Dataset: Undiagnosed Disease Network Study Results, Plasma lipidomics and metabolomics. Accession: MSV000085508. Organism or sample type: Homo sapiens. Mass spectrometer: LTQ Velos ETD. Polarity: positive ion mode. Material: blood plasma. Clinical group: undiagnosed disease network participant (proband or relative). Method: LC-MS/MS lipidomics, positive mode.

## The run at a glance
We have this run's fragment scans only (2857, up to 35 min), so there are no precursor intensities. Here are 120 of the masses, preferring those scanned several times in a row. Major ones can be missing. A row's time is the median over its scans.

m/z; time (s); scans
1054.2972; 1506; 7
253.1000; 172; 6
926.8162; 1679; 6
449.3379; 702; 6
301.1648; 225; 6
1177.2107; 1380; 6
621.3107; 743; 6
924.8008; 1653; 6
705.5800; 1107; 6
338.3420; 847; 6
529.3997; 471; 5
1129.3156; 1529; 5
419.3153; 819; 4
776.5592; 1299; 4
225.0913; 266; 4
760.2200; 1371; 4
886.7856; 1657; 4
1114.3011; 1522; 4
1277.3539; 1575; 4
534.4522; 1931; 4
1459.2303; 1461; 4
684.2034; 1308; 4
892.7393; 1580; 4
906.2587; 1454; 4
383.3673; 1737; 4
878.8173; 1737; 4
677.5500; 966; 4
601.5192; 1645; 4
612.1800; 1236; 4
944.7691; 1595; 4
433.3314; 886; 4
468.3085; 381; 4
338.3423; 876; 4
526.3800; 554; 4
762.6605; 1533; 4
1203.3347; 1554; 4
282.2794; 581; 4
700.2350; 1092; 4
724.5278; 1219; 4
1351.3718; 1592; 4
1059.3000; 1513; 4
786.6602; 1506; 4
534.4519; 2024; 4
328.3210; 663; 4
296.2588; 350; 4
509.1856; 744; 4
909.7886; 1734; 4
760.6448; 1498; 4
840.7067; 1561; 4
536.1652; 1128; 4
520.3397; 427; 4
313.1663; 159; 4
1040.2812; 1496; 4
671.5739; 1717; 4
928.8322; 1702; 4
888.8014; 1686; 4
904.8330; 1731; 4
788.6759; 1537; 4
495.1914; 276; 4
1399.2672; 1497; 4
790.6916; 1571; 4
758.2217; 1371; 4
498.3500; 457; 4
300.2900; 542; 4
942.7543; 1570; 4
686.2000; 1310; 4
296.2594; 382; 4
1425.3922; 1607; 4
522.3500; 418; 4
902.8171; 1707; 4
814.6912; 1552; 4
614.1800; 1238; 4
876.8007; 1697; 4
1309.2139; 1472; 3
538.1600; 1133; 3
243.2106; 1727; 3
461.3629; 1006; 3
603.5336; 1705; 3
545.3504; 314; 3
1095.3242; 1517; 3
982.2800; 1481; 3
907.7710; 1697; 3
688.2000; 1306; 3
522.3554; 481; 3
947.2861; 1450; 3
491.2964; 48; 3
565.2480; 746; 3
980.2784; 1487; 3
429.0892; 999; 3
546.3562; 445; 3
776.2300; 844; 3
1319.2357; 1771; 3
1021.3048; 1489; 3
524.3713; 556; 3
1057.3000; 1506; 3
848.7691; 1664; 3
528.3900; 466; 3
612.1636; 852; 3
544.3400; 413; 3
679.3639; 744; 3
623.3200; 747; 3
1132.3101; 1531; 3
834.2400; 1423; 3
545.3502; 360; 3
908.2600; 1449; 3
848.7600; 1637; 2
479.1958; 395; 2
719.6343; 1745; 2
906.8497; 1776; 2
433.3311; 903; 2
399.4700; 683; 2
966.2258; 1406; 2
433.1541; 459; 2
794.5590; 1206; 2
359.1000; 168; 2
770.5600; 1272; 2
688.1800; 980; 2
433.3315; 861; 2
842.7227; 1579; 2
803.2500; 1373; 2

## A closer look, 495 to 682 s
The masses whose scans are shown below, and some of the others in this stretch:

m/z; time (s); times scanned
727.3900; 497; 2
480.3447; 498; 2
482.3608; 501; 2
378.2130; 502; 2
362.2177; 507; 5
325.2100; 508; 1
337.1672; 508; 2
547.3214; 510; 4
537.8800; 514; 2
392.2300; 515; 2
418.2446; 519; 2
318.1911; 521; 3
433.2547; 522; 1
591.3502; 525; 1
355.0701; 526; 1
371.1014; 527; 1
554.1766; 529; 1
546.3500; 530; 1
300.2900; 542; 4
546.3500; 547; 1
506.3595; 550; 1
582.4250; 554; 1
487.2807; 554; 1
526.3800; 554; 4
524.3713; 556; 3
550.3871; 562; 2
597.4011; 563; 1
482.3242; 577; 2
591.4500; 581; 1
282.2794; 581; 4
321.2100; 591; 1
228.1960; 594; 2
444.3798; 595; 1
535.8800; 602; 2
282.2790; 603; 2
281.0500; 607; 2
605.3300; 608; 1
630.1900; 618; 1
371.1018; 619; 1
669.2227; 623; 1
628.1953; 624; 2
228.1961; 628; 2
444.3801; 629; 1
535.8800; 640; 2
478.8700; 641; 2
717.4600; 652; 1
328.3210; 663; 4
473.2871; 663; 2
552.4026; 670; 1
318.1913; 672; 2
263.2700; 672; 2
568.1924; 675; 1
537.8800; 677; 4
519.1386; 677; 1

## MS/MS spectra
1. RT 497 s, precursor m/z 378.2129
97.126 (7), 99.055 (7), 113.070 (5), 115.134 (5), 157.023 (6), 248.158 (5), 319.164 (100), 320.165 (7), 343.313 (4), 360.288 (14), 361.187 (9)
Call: Tentative composition C18H28N5O4+. Estimated probability 0.52.
Fragment ions: m/z 99.055 C4H7N2O+; m/z 113.070 C5H9N2O+; m/z 319.164 C15H21N5O3+•; m/z 361.187 C18H25N4O4+ loss of NH3

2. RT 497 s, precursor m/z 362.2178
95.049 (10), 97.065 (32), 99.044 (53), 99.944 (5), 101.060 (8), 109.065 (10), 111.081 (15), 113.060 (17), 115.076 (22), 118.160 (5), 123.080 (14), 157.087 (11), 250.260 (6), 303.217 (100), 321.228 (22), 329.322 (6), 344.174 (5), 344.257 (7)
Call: Likely formula C17H28O7 ([M+NH4]+, ion C17H32NO7+). A better scan would help confirm this. Estimated probability 0.74.
Fragment ions: m/z 95.049 C6H7O+; m/z 97.065 C6H9O+; m/z 99.044 C5H7O2+; m/z 101.060 C5H9O2+; m/z 109.065 C7H9O+; m/z 111.081 C7H11O+; m/z 113.060 C6H9O2+; m/z 115.076 C6H11O2+; m/z 123.080 C8H11O+; m/z 157.087 C8H13O3+; m/z 303.217 C16H31O5+ loss of CHNO2

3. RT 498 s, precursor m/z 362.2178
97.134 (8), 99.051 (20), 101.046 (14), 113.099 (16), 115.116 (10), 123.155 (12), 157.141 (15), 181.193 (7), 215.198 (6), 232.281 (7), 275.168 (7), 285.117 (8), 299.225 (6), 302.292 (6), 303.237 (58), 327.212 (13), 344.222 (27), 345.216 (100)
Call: Tentative composition C17H32NO7+. A better scan would help confirm this.

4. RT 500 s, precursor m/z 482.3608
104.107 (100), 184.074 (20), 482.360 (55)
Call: Probably LPC O-16:0, C24H52NO6P, as [M+H]+. Estimated probability 0.84.
Fragment ions: m/z 104.107 C5H14NO+; m/z 184.074 C5H15NO4P+; m/z 482.360 precursor

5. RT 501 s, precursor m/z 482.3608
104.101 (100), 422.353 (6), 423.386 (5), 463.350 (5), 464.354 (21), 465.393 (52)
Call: Composition C24H53NO6P+; not identified further. A better scan would help confirm this.

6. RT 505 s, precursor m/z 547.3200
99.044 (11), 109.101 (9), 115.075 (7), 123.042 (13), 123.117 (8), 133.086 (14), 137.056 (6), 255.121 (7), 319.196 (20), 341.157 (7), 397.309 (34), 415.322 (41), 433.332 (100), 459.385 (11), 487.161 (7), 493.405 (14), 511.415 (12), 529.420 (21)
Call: Small ions: 133.086 C6H13O3+, 123.117 C9H15+, 115.075 C6H11O2+, 109.101 C8H13+. Candidate ion formulas, none certain: C30H47N2O5S+ 0.19. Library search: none.

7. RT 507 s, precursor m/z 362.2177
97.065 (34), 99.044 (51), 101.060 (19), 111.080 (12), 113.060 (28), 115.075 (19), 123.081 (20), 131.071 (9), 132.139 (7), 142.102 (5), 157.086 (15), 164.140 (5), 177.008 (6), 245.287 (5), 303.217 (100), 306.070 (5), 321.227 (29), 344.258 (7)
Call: Likely formula C17H28O7 ([M+NH4]+, ion C17H32NO7+). A better scan would help confirm this. Estimated probability 0.75.
Fragment ions: m/z 97.065 C6H9O+; m/z 99.044 C5H7O2+; m/z 101.060 C5H9O2+; m/z 111.080 C7H11O+; m/z 113.060 C6H9O2+; m/z 115.075 C6H11O2+; m/z 123.081 C8H11O+; m/z 131.071 C6H11O3+; m/z 157.086 C8H13O3+; m/z 303.217 C16H31O5+ loss of CHNO2

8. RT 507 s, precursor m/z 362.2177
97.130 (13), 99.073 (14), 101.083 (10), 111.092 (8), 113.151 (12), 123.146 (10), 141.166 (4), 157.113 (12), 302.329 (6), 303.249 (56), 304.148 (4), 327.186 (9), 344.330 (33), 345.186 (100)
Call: Tentative composition C17H32NO7+. A better scan would help confirm this.

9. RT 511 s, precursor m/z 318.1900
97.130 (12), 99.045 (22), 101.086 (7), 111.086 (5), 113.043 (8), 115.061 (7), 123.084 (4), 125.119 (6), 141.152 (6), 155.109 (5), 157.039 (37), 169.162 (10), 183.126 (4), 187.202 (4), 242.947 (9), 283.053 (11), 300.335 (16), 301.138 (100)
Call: Tentative composition C15H28NO6+. A better scan would help confirm this. Some main peaks are unassigned, so the spectrum may be mixed.

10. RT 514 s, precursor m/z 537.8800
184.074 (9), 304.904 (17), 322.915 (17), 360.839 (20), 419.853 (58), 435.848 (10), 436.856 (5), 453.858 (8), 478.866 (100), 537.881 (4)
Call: Likely inorganic or metal-containing ion. Estimated probability 0.80.

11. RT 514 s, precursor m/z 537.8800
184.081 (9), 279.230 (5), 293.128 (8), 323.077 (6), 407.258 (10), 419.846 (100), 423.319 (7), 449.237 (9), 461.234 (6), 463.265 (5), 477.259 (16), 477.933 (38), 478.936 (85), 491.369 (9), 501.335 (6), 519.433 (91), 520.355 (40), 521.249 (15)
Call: Likely inorganic or metal-containing ion. A better scan would help confirm this. Estimated probability 0.78.

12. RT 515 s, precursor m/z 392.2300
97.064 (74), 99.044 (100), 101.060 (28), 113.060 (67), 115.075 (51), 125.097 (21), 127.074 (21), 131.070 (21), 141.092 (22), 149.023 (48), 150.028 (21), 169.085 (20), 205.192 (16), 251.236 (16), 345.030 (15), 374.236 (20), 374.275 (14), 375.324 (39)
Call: Small ions: 131.070 C6H11O3+, 115.075 C6H11O2+, 113.060 C6H9O2+, 101.060 C5H9O2+, 99.044 C5H7O2+. No confident formula. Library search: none.

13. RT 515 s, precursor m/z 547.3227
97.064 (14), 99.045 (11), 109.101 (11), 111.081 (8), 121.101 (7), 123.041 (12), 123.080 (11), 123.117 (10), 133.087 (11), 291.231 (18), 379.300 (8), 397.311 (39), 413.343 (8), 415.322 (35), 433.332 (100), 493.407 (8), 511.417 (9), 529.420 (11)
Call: Small ions: 123.117 C9H15+, 123.080 C8H11O+, 121.101 C9H13+, 111.081 C7H11O+, 109.101 C8H13+, 99.045 C5H7O2+. Candidate ion formulas, none certain: C29H48NaO8+ 0.17. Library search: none.

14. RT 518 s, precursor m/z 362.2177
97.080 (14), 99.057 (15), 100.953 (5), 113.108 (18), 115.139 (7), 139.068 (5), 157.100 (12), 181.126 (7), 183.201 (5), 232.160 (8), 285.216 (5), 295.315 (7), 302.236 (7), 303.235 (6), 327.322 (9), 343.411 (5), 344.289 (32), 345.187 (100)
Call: Composition C17H32NO7+; not identified further. A better scan would help confirm this.

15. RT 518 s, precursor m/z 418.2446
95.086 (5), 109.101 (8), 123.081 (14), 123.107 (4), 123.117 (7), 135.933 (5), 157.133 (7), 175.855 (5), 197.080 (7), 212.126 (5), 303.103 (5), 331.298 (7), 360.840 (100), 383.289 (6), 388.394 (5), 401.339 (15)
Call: Tentative composition C20H36NO8+. A better scan would help confirm this. Some main peaks are unassigned, so the spectrum may be mixed.

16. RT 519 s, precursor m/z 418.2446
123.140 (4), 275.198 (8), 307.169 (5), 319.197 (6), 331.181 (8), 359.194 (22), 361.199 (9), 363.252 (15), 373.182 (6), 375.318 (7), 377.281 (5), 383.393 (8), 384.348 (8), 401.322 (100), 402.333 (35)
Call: Tentative composition C20H36NO8+. A better scan would help confirm this. Some main peaks are unassigned, so the spectrum may be mixed.

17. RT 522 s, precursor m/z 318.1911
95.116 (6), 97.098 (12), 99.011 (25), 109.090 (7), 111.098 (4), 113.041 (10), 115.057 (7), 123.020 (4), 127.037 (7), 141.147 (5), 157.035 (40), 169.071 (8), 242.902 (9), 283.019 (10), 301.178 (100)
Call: Composition C15H28NO6+; not identified further. A better scan would help confirm this. Some main peaks are unassigned, so the spectrum may be mixed.

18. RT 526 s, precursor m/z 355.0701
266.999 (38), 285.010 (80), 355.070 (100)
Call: Likely siloxane background ion. Estimated probability 0.95.

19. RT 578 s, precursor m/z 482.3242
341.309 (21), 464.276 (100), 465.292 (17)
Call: Tentative composition C23H49NO7P+. Some main peaks are unassigned, so the spectrum may be mixed.

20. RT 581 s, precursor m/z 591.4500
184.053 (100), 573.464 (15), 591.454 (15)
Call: Candidate ion formulas, none certain: C38H59N2O3+ 0.31. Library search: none.

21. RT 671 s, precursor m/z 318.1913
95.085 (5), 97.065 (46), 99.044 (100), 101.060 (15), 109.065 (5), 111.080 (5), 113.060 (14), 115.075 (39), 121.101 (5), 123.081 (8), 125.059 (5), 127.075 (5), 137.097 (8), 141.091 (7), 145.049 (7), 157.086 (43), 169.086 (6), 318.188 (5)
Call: Likely formula C15H24O6 ([M+NH4]+, ion C15H28NO6+). Estimated probability 0.87.
Fragment ions: m/z 95.085 C7H11+; m/z 97.065 C6H9O+; m/z 99.044 C5H7O2+; m/z 101.060 C5H9O2+; m/z 109.065 C7H9O+; m/z 111.080 C7H11O+; m/z 113.060 C6H9O2+; m/z 115.075 C6H11O2+; m/z 121.101 C9H13+; m/z 123.081 C8H11O+; m/z 125.059 C7H9O2+; m/z 127.075 C7H11O2+; m/z 137.097 C9H13O+; m/z 141.091 C8H13O2+; m/z 145.049 C6H9O4+; m/z 157.086 C8H13O3+; m/z 169.086 C9H13O3+; m/z 318.188 precursor
Possible structures for C15H24O6 [M+NH4]+ (probability): CC=COC1C(C2COC(C)(C)O2)OC2OC(C)(C)OC21 (11%); not listed (89%)

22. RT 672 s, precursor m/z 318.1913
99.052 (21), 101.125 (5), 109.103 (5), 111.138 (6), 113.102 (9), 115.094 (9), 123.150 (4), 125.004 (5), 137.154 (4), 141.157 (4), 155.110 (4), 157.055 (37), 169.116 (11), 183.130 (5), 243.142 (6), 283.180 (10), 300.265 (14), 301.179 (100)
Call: Composition C15H28NO6+; not identified further. A better scan would help confirm this. Some main peaks are unassigned, so the spectrum may be mixed.

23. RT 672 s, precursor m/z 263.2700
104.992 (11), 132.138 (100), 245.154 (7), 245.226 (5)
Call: Tentative composition C14H35N2O2+. Estimated probability 0.74.
Fragment ions: m/z 132.138 C7H18NO+

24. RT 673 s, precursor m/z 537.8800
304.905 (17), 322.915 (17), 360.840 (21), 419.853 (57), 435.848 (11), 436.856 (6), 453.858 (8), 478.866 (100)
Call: Likely inorganic or metal-containing ion. Estimated probability 0.80.

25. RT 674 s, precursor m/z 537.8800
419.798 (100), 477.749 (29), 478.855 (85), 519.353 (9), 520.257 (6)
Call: Likely inorganic or metal-containing ion. Estimated probability 0.65.

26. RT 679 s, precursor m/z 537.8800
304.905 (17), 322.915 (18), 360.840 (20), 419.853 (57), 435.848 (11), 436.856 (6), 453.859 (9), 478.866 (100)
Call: Likely inorganic or metal-containing ion. Estimated probability 0.80.

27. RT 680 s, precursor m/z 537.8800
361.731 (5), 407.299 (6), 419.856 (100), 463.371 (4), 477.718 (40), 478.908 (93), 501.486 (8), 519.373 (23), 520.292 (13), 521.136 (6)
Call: Likely inorganic or metal-containing ion. A better scan would help confirm this. Estimated probability 0.78.

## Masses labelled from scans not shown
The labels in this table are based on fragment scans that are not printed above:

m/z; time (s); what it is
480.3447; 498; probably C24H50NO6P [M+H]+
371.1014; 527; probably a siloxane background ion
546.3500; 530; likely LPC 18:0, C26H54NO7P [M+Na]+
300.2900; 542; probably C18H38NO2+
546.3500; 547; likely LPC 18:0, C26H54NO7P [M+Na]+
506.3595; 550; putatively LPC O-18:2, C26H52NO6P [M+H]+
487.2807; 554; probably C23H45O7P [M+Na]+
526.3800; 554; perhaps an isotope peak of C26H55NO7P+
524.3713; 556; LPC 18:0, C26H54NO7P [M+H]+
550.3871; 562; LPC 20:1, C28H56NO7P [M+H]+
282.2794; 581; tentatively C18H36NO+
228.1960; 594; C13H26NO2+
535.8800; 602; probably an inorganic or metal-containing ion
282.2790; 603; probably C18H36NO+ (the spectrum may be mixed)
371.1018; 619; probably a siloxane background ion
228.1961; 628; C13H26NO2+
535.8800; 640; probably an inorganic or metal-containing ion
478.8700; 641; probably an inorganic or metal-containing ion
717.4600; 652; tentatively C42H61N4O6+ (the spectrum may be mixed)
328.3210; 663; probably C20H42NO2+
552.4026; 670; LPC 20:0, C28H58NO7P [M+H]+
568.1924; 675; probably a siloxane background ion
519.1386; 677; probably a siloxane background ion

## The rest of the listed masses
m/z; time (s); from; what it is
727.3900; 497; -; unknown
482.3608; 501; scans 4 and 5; likely LPC O-16:0, C24H52NO6P [M+H]+
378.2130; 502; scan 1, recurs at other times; tentatively C18H28N5O4+ (perhaps background, or a peak's tail)
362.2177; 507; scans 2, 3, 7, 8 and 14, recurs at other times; probably C17H28O7 [M+NH4]+ (perhaps background, or a peak's tail)
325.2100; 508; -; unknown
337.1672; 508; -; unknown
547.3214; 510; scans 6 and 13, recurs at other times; unknown (perhaps background, or a peak's tail)
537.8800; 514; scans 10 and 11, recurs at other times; probably an inorganic or metal-containing ion (perhaps background, or a peak's tail)
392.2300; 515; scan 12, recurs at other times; unknown (perhaps background, or a peak's tail)
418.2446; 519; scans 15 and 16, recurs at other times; tentatively C20H36NO8+ (the spectrum may be mixed) (perhaps background, or a peak's tail)
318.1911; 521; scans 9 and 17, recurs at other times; tentatively C15H28NO6+ (the spectrum may be mixed) (perhaps background, or a peak's tail)
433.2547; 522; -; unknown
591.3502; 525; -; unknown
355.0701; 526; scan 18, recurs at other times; probably a siloxane background ion (perhaps background, or a peak's tail)
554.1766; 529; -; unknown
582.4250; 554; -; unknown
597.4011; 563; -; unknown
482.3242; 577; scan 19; tentatively C23H49NO7P+ (the spectrum may be mixed)
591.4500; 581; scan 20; unknown
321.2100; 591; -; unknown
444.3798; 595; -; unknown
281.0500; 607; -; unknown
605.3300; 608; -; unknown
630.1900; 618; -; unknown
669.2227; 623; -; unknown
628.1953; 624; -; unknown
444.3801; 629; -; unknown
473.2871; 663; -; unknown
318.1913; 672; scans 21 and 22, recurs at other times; probably C15H24O6 [M+NH4]+ (perhaps background, or a peak's tail)
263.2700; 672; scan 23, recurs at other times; tentatively C14H35N2O2+ (perhaps background, or a peak's tail)
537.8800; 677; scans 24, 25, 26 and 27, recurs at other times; probably an inorganic or metal-containing ion (perhaps background, or a peak's tail)